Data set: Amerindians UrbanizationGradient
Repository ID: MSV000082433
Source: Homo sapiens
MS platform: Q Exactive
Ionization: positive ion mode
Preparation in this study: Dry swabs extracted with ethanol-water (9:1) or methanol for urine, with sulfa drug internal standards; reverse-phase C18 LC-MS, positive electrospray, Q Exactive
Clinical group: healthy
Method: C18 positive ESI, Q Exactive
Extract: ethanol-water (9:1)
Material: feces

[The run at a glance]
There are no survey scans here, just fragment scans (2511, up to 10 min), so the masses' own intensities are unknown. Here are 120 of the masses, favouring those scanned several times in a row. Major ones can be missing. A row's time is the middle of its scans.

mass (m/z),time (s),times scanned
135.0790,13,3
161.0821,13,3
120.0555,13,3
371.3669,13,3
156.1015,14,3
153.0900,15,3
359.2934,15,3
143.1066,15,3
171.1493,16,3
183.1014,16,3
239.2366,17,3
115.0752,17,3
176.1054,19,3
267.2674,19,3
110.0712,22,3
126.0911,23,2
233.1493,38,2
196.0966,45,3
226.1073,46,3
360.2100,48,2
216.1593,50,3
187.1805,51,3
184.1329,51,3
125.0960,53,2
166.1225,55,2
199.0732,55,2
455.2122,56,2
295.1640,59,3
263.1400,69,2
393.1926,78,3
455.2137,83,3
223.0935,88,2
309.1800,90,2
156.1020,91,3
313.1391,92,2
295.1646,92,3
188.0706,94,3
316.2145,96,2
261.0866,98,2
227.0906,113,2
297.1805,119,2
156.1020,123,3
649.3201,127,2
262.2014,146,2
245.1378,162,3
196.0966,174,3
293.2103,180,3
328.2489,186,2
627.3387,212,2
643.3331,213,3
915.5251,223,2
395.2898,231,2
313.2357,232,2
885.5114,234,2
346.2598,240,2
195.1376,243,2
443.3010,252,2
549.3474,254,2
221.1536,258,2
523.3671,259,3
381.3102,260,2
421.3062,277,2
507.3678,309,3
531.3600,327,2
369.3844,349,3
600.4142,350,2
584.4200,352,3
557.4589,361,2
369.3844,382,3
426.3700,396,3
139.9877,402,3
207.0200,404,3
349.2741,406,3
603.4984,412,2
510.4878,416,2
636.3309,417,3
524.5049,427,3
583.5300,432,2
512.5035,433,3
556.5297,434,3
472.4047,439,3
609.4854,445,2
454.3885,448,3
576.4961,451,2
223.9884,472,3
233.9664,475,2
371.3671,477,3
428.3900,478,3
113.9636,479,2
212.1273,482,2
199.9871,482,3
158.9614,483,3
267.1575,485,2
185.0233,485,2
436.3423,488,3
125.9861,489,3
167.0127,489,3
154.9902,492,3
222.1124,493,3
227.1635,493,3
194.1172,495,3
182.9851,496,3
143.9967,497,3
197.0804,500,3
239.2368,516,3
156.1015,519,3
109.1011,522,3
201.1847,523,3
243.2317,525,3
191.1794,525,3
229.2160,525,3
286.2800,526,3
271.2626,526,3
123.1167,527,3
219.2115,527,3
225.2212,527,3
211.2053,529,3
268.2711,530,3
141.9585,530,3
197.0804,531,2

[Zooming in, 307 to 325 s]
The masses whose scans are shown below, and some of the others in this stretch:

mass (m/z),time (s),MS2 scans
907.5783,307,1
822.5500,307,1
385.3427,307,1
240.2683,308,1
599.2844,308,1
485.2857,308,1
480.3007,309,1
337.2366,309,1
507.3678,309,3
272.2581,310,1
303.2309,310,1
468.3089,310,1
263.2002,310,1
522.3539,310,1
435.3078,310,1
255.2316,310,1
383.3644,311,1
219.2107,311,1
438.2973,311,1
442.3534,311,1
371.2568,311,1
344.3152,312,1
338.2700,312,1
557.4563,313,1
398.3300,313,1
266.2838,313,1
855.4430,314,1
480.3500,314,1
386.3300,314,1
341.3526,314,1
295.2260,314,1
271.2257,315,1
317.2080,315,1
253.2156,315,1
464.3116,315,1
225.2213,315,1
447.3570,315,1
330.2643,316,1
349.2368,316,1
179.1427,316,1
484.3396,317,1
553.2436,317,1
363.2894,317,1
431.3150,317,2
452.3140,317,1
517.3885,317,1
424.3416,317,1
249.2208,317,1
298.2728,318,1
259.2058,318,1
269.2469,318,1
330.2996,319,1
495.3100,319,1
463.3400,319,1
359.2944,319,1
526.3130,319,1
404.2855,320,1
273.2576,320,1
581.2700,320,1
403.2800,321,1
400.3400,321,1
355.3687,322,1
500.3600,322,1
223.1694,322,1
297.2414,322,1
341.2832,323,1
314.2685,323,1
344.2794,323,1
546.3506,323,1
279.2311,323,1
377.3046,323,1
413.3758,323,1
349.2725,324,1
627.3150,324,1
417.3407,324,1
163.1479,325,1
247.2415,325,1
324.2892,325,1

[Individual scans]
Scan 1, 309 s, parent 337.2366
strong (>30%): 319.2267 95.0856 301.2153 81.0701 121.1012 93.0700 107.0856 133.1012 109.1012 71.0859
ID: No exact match. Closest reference: FA 18:2;O ([M+H-H2O]+ 279.2319), shifted by +58.0055 (+C2H2O2). That gives C20H33O4+. Treat the relationship as a lead only.
Peaks:
  319.2267: C20H31O3+ loss of H2O
  301.2153: C20H29O2+ loss of 2 H2O
  133.1012: C10H13+
  109.1012: C8H13+
  107.0856: C8H11+
  95.0856: C7H11+
  93.0700: C7H9+
  81.0701: C6H9+
  71.0859: C5H11+

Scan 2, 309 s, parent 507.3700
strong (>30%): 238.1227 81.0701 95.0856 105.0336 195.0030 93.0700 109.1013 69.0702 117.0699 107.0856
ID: Composition C30H51O6+; not identified further. Estimated probability 1.00.
Peaks:
  117.0699: C9H9+
  109.1013: C8H13+
  107.0856: C8H11+
  105.0336: C7H5O+
  95.0856: C7H11+
  93.0700: C7H9+
  81.0701: C6H9+
  69.0702: C5H9+

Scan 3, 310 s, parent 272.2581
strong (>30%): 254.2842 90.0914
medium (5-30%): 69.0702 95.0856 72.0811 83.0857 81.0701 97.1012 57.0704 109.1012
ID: Likely formula C16H33NO2 ([M+H]+, ion C16H34NO2+). Estimated probability 0.90.
Structure candidates for C16H33NO2 [M+H]+, most likely first:
  N-ethyl-N-(2-hydroxyethyl)dodecanamide, CCCCCCCCCCCC(=O)N(CC)CCO, p=0.06
  N-(4-hydroxybutyl)dodecanamide, CCCCCCCCCCCC(=O)NCCCCO, p=0.04
  N-(1-hydroxybutan-2-yl)dodecanamide, CCCCCCCCCCCC(=O)NC(CC)CO, p=0.03
  none of these, p=0.87
Peaks:
  109.1012: C8H13+
  97.1012: C7H13+ loss of C9H21NO2
  95.0856: C7H11+
  90.0914: C4H12NO+ loss of C12H22O
  83.0857: C6H11+ loss of C10H23NO2
  81.0701: C6H9+
  72.0811: C4H10N+
  69.0702: C5H9+
  57.0704: C4H9+

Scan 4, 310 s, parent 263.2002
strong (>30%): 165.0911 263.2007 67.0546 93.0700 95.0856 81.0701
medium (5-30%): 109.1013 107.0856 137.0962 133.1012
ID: Composition C17H27O2+; not identified further. Estimated probability 1.00.
Peaks:
  263.2007: C17H27O2+ precursor
  165.0911: C10H13O2+ loss of C7H14
  137.0962: C9H13O+ loss of C8H14O
  133.1012: C10H13+ loss of C7H14O2
  109.1013: C8H13+ loss of C9H14O2
  107.0856: C8H11+ loss of C9H16O2
  95.0856: C7H11+ loss of C10H16O2
  93.0700: C7H9+ loss of C10H18O2
  81.0701: C6H9+ loss of C11H18O2
  67.0546: C5H7+ loss of C12H20O2

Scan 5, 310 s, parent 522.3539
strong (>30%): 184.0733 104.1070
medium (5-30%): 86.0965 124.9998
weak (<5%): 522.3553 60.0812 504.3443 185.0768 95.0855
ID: lysophosphatidylcholine; LPC 18:1; C26H52NO7P; [M+H]+. Double-bond position and branching are not determined.
Peaks:
  522.3553: C26H53NO7P+ precursor
  184.0733: C5H15NO4P+
  124.9998: C2H6O4P+
  104.1070: C5H14NO+
  86.0965: C5H12N+

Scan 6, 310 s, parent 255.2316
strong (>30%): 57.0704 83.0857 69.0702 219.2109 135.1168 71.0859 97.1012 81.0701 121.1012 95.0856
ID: Appears at about the same time as scan 3, and together they fit one molecule, C16H33NO2, as [M+H]+ there and [M+H-NH3]+ here. That would make the ion C16H31O2+.
Peaks:
  219.2109: C16H27+ loss of 2 H2O
  97.1012: C7H13+ loss of C9H18O2
  95.0856: C7H11+ loss of C9H20O2
  83.0857: C6H11+ loss of C10H20O2
  81.0701: C6H9+ loss of C10H22O2
  71.0859: C5H11+ loss of C11H20O2
  69.0702: C5H9+ loss of C11H22O2
  57.0704: C4H9+ loss of C12H22O2

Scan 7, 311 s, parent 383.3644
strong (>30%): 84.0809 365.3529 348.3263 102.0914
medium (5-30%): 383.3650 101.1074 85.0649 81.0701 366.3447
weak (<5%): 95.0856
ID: Likely formula C23H46N2O2 ([M+H]+, ion C23H47N2O2+). Estimated probability 0.91.
Peaks:
  383.3650: C23H47N2O2+ precursor
  365.3529: C23H45N2O+ loss of H2O
  348.3263: C23H42NO+ loss of H2O + NH3
  102.0914: C5H12NO+
  101.1074: C5H13N2+
  95.0856: C7H11+
  85.0649: C5H9O+
  84.0809: C5H10N+
  81.0701: C6H9+

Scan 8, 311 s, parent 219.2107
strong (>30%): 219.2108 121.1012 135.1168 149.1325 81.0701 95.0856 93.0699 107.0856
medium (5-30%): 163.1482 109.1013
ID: Composition C16H27+; not identified further. Estimated probability 1.00.
Peaks:
  219.2108: C16H27+ precursor
  163.1482: C12H19+ loss of C4H8
  149.1325: C11H17+ loss of C5H10
  109.1013: C8H13+ loss of C8H14
  107.0856: C8H11+ loss of C8H16
  95.0856: C7H11+ loss of C9H16
  93.0699: C7H9+ loss of C9H18
  81.0701: C6H9+ loss of C10H18

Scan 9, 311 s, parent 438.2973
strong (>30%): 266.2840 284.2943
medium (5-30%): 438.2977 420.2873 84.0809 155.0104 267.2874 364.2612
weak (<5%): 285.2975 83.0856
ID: Lipid LPE O-16:1 (C21H44NO6P, [M+H]+), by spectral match.
Peaks:
  438.2977: C21H45NO6P+ precursor
  420.2873: C21H43NO5P+ loss of H2O
  364.2612: C18H39NO4P+ loss of C3H6O2
  284.2943: C18H38NO+ loss of C3H7O5P
  266.2840: C18H36N+ loss of C3H9O6P
  155.0104: C3H8O5P+
  84.0809: C5H10N+
  83.0856: C6H11+

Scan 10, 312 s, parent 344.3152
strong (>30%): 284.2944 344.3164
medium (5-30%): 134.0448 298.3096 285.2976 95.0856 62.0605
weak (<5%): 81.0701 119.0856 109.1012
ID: Likely formula C20H41NO3 ([M+H]+, ion C20H42NO3+). Estimated probability 0.83.
Peaks:
  344.3164: C20H42NO3+ precursor
  298.3096: C19H40NO+ loss of CH2O2
  284.2944: C18H38NO+ loss of C2H4O2
  95.0856: C7H11+
  81.0701: C6H9+
  62.0605: C2H8NO+

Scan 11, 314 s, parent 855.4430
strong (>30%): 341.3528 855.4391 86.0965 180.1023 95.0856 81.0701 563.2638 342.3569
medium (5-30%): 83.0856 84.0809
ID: Low-mass fragments fit 95.0856 C7H11+, 86.0965 C5H12N+, 84.0809 C5H10N+, 83.0856 C6H11+, 81.0701 C6H9+. Commonly read as 84.0809 (lysine or pipecolate immonium), though other structures fit.

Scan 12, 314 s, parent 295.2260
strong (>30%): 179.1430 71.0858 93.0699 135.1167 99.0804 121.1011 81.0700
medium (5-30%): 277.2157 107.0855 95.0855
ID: FA 18:3;O, C18H30O3, [M+H]+ (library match).
Peaks:
  277.2157: C18H29O2+ loss of H2O
  179.1430: C12H19O+ loss of C6H12O2
  107.0855: C8H11+ loss of C10H20O3
  99.0804: C6H11O+ loss of C12H20O2
  95.0855: C7H11+
  93.0699: C7H9+
  81.0700: C6H9+
  71.0858: C5H11+

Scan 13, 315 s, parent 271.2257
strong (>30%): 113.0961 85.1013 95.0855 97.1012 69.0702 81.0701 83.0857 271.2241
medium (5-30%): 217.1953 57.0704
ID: Likely formula C16H30O3 ([M+H]+, ion C16H31O3+). Estimated probability 0.88.
Peaks:
  271.2241: C16H31O3+ precursor
  217.1953: C16H25+ loss of 3 H2O
  113.0961: C7H13O+ loss of C9H18O2
  97.1012: C7H13+ loss of C9H18O3
  95.0855: C7H11+ loss of C9H20O3
  85.1013: C6H13+ loss of C10H18O3
  83.0857: C6H11+ loss of C10H20O3
  81.0701: C6H9+ loss of C10H22O3
  69.0702: C5H9+
  57.0704: C4H9+

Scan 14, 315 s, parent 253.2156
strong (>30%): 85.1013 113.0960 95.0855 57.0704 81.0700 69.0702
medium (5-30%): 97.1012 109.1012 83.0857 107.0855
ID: Appears at about the same time as scan 13, and together they fit one molecule, C16H30O3, as [M+H]+ there and [M+H-H2O]+ here. Tentatively 10-keto palmitic acid, CCCCCCC(=O)CCCCCCCCC(=O)O (C16H30O3, [M+H-H2O]+). Estimated probability 0.58.
Structure candidates for C16H30O3 [M+H-H2O]+, most likely first:
  10-keto palmitic acid, CCCCCCC(=O)CCCCCCCCC(=O)O, p=0.58
  none of these, p=0.42
Peaks:
  113.0960: C7H13O+ loss of C9H16O
  109.1012: C8H13+ loss of C8H16O2
  107.0855: C8H11+ loss of C8H18O2
  97.1012: C7H13+ loss of C9H16O2
  95.0855: C7H11+ loss of C9H18O2
  85.1013: C6H13+ loss of C10H16O2
  83.0857: C6H11+ loss of C10H18O2
  81.0700: C6H9+ loss of C10H20O2
  69.0702: C5H9+ loss of C11H20O2
  57.0704: C4H9+ loss of C12H20O2

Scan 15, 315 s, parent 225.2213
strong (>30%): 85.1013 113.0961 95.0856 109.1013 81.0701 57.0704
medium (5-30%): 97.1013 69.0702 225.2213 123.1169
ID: Composition C15H29O+; not identified further. Estimated probability 0.99.
Peaks:
  225.2213: C15H29O+ precursor
  123.1169: C9H15+ loss of C6H14O
  113.0961: C7H13O+ loss of C8H16
  109.1013: C8H13+ loss of C7H16O
  97.1013: C7H13+ loss of C8H16O
  95.0856: C7H11+ loss of C8H18O
  85.1013: C6H13+ loss of C9H16O
  81.0701: C6H9+ loss of C9H20O
  69.0702: C5H9+ loss of C10H20O
  57.0704: C4H9+ loss of C11H20O

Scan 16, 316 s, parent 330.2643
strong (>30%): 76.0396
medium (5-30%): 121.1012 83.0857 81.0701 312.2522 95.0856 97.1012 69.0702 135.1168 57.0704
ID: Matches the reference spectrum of 3-hydroxyhexadecanoyl glycine. Formula C18H35NO4, ion [M+H]+, structure CCCCCCCCCCCCCC(O)CC(=O)NCC(=O)O. Chain isomers are possible.
Peaks:
  312.2522: C18H34NO3+ loss of H2O
  97.1012: C7H13+
  95.0856: C7H11+
  83.0857: C6H11+
  81.0701: C6H9+
  76.0396: C2H6NO2+
  69.0702: C5H9+
  57.0704: C4H9+

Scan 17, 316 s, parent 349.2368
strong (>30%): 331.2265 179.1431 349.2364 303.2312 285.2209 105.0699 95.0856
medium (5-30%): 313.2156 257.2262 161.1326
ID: Composition C21H33O4+; not identified further. Estimated probability 1.00.
Peaks:
  349.2364: C21H33O4+ precursor
  331.2265: C21H31O3+ loss of H2O
  313.2156: C21H29O2+ loss of 2 H2O
  303.2312: C20H31O2+ loss of CH2O2
  285.2209: C20H29O+ loss of CH2O2 + H2O
  257.2262: C19H29+ loss of C2H4O4
  179.1431: C12H19O+ loss of C9H14O3
  161.1326: C12H17+ loss of C9H16O4
  105.0699: C8H9+
  95.0856: C7H11+

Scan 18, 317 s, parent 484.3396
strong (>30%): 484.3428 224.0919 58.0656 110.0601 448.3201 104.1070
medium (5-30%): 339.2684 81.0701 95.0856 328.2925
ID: Ion formula probably C30H46NO4+. A better scan would help confirm this. Estimated probability 0.81.
Peaks:
  484.3428: C30H46NO4+ precursor
  448.3201: C30H42NO2+ loss of 2 H2O
  339.2684: C24H35O+ loss of C6H11NO3
  224.0919: C11H14NO4+
  110.0601: C6H8NO+
  104.1070: C5H14NO+
  95.0856: C7H11+
  81.0701: C6H9+
  58.0656: C3H8N+

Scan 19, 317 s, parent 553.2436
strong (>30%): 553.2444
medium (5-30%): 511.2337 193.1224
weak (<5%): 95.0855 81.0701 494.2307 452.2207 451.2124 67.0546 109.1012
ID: Precursor loses C2H2O to 511.2337. Ranked ion formulas (unconfirmed): C31H37O9+, score 0.67. If C31H37O9+: peaks explained: 511.2337 C29H35O8+, 451.2124 C27H31O6+, 193.1224 C12H17O2+, 109.1012 C8H13+, 95.0855 C7H11+, 81.0701 C6H9+, 67.0546 C5H7+.

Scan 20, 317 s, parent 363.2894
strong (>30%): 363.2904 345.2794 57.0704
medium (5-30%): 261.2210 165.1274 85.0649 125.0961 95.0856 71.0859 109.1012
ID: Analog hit: FA 20:4 | [M+H]+ | delta +58.0419 | +C3H6O. Formula C23H38O3, [M+H]+. Treat the relationship as a lead only.
Peaks:
  363.2904: C23H39O3+ precursor
  345.2794: C23H37O2+ loss of H2O
  165.1274: C11H17O+ loss of C12H22O2
  125.0961: C8H13O+
  109.1012: C8H13+
  95.0856: C7H11+
  71.0859: C5H11+
  57.0704: C4H9+

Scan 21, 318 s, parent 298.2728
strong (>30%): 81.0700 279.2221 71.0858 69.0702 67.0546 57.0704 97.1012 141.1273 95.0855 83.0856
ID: Composition C18H36NO2+; not identified further. Estimated probability 0.94.
Peaks:
  141.1273: C9H17O+ loss of C9H19NO
  97.1012: C7H13+
  95.0855: C7H11+
  83.0856: C6H11+
  81.0700: C6H9+
  71.0858: C5H11+
  69.0702: C5H9+
  67.0546: C5H7+
  57.0704: C4H9+

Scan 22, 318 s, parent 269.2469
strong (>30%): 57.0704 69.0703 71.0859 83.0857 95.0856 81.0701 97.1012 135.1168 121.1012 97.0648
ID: Composition C17H33O2+; not identified further. Estimated probability 1.00. Likely class: Fatty Acyls.
Structure candidates for C17H34O3 [M+H-H2O]+, most likely first:
  methyl 7-hydroxyhexadecanoate, CCCCCCCCCC(O)CCCCCC(=O)OC, p=0.07
  methyl 10-hydroxyhexadecanoate, CCCCCCC(O)CCCCCCCCC(=O)OC, p=0.07
  methyl 8-hydroxyhexadecanoate, CCCCCCCCC(O)CCCCCCC(=O)OC, p=0.06
  methyl 6-hydroxyhexadecanoate, CCCCCCCCCCC(O)CCCCC(=O)OC, p=0.05
  methyl 9-hydroxyhexadecanoate, CCCCCCCC(O)CCCCCCCC(=O)OC, p=0.03
  none of these, p=0.72
Peaks:
  97.1012: C7H13+ loss of C10H20O2
  97.0648: C6H9O+ loss of C11H24O
  95.0856: C7H11+ loss of C10H22O2
  83.0857: C6H11+ loss of C11H22O2
  81.0701: C6H9+ loss of C11H24O2
  71.0859: C5H11+ loss of C12H22O2
  69.0703: C5H9+
  57.0704: C4H9+

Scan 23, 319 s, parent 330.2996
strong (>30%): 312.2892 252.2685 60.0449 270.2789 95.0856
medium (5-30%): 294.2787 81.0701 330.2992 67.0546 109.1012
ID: Likely formula C19H39NO3 ([M+H]+, ion C19H40NO3+). Estimated probability 0.98.
Peaks:
  330.2992: C19H40NO3+ precursor
  312.2892: C19H38NO2+ loss of H2O
  294.2787: C19H36NO+ loss of 2 H2O
  270.2789: C17H36NO+ loss of C2H4O2
  252.2685: C17H34N+ loss of C2H6O3
  109.1012: C8H13+
  95.0856: C7H11+
  81.0701: C6H9+
  67.0546: C5H7+
  60.0449: C2H6NO+

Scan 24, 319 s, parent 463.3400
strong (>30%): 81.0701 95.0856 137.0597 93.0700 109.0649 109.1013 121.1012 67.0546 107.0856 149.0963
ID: Composition C28H47O5+; not identified further. Estimated probability 0.95.
Peaks:
  149.0963: C10H13O+
  137.0597: C8H9O2+
  109.1013: C8H13+
  109.0649: C7H9O+
  107.0856: C8H11+
  95.0856: C7H11+
  93.0700: C7H9+
  81.0701: C6H9+
  67.0546: C5H7+

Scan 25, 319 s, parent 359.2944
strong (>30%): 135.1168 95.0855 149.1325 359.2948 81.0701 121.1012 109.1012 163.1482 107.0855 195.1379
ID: Composition C24H39O2+; not identified further. Estimated probability 1.00. Likely class: Steroids and steroid derivatives.
Peaks:
  359.2948: C24H39O2+ precursor
  195.1379: C12H19O2+ loss of C12H20
  163.1482: C12H19+ loss of C12H20O2
  149.1325: C11H17+
  109.1012: C8H13+
  107.0855: C8H11+
  95.0855: C7H11+
  81.0701: C6H9+

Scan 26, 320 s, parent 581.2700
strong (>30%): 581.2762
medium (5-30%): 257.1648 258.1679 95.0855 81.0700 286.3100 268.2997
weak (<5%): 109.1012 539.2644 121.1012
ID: Precursor loses C12H20O10 to 257.1648. Low-mass fragments fit 109.1012 C8H13+, 95.0855 C7H11+, 81.0700 C6H9+.

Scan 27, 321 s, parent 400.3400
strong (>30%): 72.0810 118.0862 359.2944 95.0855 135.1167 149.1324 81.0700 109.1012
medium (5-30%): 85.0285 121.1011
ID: Composition C23H46NO4+; not identified further. Estimated probability 1.00.
Peaks:
  149.1324: C11H17+
  118.0862: C5H12NO2+
  109.1012: C8H13+
  95.0855: C7H11+
  85.0285: C4H5O2+
  81.0700: C6H9+
  72.0810: C4H10N+

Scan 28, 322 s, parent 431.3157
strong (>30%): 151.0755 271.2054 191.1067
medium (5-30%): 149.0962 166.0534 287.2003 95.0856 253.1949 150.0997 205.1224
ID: Composition C27H43O4+; not identified further. Estimated probability 0.99.
Peaks:
  287.2003: C19H27O2+ loss of C8H16O2
  271.2054: C19H27O+ loss of C8H16O3
  253.1949: C19H25+ loss of C8H18O4
  205.1224: C13H17O2+
  191.1067: C12H15O2+
  151.0755: C9H11O2+
  149.0962: C10H13O+
  95.0856: C7H11+

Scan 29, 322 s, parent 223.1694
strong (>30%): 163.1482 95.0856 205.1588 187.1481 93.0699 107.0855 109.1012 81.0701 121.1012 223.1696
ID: Composition C14H23O2+; not identified further. Estimated probability 1.00.
Peaks:
  223.1696: C14H23O2+ precursor
  205.1588: C14H21O+ loss of H2O
  187.1481: C14H19+ loss of 2 H2O
  163.1482: C12H19+ loss of C2H4O2
  109.1012: C8H13+ loss of C6H10O2
  107.0855: C8H11+ loss of C6H12O2
  95.0856: C7H11+ loss of C7H12O2
  93.0699: C7H9+ loss of C7H14O2
  81.0701: C6H9+ loss of C8H14O2

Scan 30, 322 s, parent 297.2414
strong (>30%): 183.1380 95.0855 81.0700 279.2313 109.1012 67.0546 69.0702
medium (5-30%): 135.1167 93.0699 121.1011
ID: Composition C18H33O3+; not identified further. Estimated probability 1.00.
Peaks:
  279.2313: C18H31O2+ loss of H2O
  183.1380: C11H19O2+ loss of C7H14O
  109.1012: C8H13+ loss of C10H20O3
  95.0855: C7H11+
  93.0699: C7H9+
  81.0700: C6H9+
  69.0702: C5H9+
  67.0546: C5H7+

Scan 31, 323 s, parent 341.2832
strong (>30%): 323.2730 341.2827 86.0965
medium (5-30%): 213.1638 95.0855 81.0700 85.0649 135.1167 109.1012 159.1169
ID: Precursor ion composition C24H37O+; no structure assigned.
Peaks:
  341.2827: C24H37O+ precursor
  323.2730: C24H35+ loss of H2O
  213.1638: C16H21+ loss of C8H16O
  159.1169: C12H15+ loss of C12H22O
  109.1012: C8H13+
  95.0855: C7H11+
  85.0649: C5H9O+
  81.0700: C6H9+

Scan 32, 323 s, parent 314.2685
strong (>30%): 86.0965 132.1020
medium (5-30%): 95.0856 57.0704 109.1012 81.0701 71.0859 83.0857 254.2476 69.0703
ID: Likely formula C18H35NO3 ([M+H]+, ion C18H36NO3+). Estimated probability 0.93.
Peaks:
  254.2476: C16H32NO+ loss of C2H4O2
  132.1020: C6H14NO2+ loss of C12H22O
  109.1012: C8H13+
  95.0856: C7H11+
  86.0965: C5H12N+
  83.0857: C6H11+
  81.0701: C6H9+
  71.0859: C5H11+
  69.0703: C5H9+
  57.0704: C4H9+

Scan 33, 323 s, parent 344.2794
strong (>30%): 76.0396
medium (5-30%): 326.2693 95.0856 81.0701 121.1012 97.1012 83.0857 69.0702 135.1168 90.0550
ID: Composition C19H38NO4+; not identified further. Estimated probability 1.00. Likely class: Carboxylic acids and derivatives.
Peaks:
  326.2693: C19H36NO3+ loss of H2O
  97.1012: C7H13+
  95.0856: C7H11+
  90.0550: C3H8NO2+
  83.0857: C6H11+
  81.0701: C6H9+
  76.0396: C2H6NO2+
  69.0702: C5H9+

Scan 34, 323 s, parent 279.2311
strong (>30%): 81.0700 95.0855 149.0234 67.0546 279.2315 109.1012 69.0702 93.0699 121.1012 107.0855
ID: Composition C18H31O2+; not identified further. Estimated probability 1.00.
Peaks:
  279.2315: C18H31O2+ precursor
  109.1012: C8H13+ loss of C10H18O2
  107.0855: C8H11+ loss of C10H20O2
  95.0855: C7H11+ loss of C11H20O2
  93.0699: C7H9+ loss of C11H22O2
  81.0700: C6H9+ loss of C12H22O2
  69.0702: C5H9+
  67.0546: C5H7+

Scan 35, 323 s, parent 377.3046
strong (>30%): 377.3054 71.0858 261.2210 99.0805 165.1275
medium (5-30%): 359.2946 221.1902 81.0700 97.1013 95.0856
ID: Composition C24H41O3+; not identified further. Estimated probability 0.96.
Peaks:
  377.3054: C24H41O3+ precursor
  359.2946: C24H39O2+ loss of H2O
  261.2210: C18H29O+ loss of C6H12O2
  221.1902: C15H25O+ loss of C9H16O2
  165.1275: C11H17O+
  99.0805: C6H11O+
  97.1013: C7H13+
  95.0856: C7H11+
  81.0700: C6H9+
  71.0858: C5H11+

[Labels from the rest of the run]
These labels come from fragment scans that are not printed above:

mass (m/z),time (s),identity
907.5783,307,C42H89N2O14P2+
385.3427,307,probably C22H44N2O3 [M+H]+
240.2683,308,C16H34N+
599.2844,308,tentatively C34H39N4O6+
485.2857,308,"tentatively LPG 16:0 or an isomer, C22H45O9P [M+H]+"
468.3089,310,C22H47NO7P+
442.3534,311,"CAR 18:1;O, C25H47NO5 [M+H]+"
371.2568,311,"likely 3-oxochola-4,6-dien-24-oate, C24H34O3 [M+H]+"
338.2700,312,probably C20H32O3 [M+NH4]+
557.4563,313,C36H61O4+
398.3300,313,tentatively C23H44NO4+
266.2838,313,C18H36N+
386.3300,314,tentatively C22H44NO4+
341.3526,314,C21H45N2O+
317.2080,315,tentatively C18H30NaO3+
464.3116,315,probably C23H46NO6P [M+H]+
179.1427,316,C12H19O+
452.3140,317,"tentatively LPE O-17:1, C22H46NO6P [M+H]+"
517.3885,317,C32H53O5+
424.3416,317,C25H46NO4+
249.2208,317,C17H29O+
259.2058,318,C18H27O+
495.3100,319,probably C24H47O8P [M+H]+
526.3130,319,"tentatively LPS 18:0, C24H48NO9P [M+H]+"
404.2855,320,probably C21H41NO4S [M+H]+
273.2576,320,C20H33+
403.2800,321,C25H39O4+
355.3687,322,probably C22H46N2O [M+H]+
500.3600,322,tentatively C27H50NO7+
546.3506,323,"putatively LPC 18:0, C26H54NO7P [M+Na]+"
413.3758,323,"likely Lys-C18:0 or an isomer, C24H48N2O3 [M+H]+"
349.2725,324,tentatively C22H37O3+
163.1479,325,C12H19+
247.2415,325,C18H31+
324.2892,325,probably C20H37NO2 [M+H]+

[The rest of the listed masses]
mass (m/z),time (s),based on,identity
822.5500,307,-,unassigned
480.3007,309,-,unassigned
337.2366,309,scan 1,C20H33O4+
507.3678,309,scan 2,C30H51O6+
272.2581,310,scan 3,probably C16H33NO2 [M+H]+
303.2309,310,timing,probably [M+H-H2O]+ of the molecule that gives 338.2700 (C20H32O3)
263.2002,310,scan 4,C17H27O2+
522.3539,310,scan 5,"LPC 18:1, C26H52NO7P [M+H]+"
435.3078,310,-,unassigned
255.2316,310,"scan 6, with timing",probably [M+H-NH3]+ of the molecule that gives 272.2581 (C16H33NO2)
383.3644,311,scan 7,probably C23H46N2O2 [M+H]+
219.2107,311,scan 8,C16H27+
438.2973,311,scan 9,"putatively LPE O-16:1, C21H44NO6P [M+H]+"
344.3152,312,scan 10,probably C20H41NO3 [M+H]+
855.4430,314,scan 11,unassigned
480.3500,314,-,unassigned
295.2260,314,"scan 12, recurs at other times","putatively FA 18:3;O, C18H30O3 [M+H]+ (perhaps background, or a peak's tail)"
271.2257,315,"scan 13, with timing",probably [M+H]+ of the molecule that gives 253.2156 (tentatively 10-keto palmitic acid)
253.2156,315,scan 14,"tentatively 10-keto palmitic acid, C16H30O3 [M+H-H2O]+"
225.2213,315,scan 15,C15H29O+
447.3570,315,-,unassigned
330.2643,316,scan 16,"putatively 3-hydroxyhexadecanoyl glycine or an isomer, C18H35NO4 [M+H]+"
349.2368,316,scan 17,C21H33O4+
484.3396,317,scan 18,tentatively C30H46NO4+
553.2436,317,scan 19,unassigned
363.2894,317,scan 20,probably C23H38O3 [M+H]+
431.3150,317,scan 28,C27H43O4+
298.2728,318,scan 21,C18H36NO2+
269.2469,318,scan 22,C17H33O2+
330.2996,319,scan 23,probably C19H39NO3 [M+H]+
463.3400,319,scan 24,C28H47O5+
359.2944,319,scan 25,C24H39O2+
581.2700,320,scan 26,unassigned
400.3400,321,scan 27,C23H46NO4+
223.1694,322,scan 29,C14H23O2+
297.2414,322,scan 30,C18H33O3+
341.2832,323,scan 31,C24H37O+
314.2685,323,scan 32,probably C18H35NO3 [M+H]+
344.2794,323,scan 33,C19H38NO4+
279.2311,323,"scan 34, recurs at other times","C18H31O2+ (perhaps background, or a peak's tail)"
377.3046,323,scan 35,C24H41O3+
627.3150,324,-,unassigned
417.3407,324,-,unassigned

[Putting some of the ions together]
- At 310 s, 2 masses probably come from one molecule, C16H33NO2: 272.2581 [M+H]+ and 255.2316 [M+H-NH3]+.
- At 312 s, 2 masses probably come from one molecule, C20H32O3: 338.2700 [M+NH4]+ and 303.2309 [M+H-H2O]+.
- At 315 s, 2 masses probably come from one molecule, tentatively 10-keto palmitic acid (C16H30O3): 253.2156 [M+H-H2O]+ and 271.2257 [M+H]+.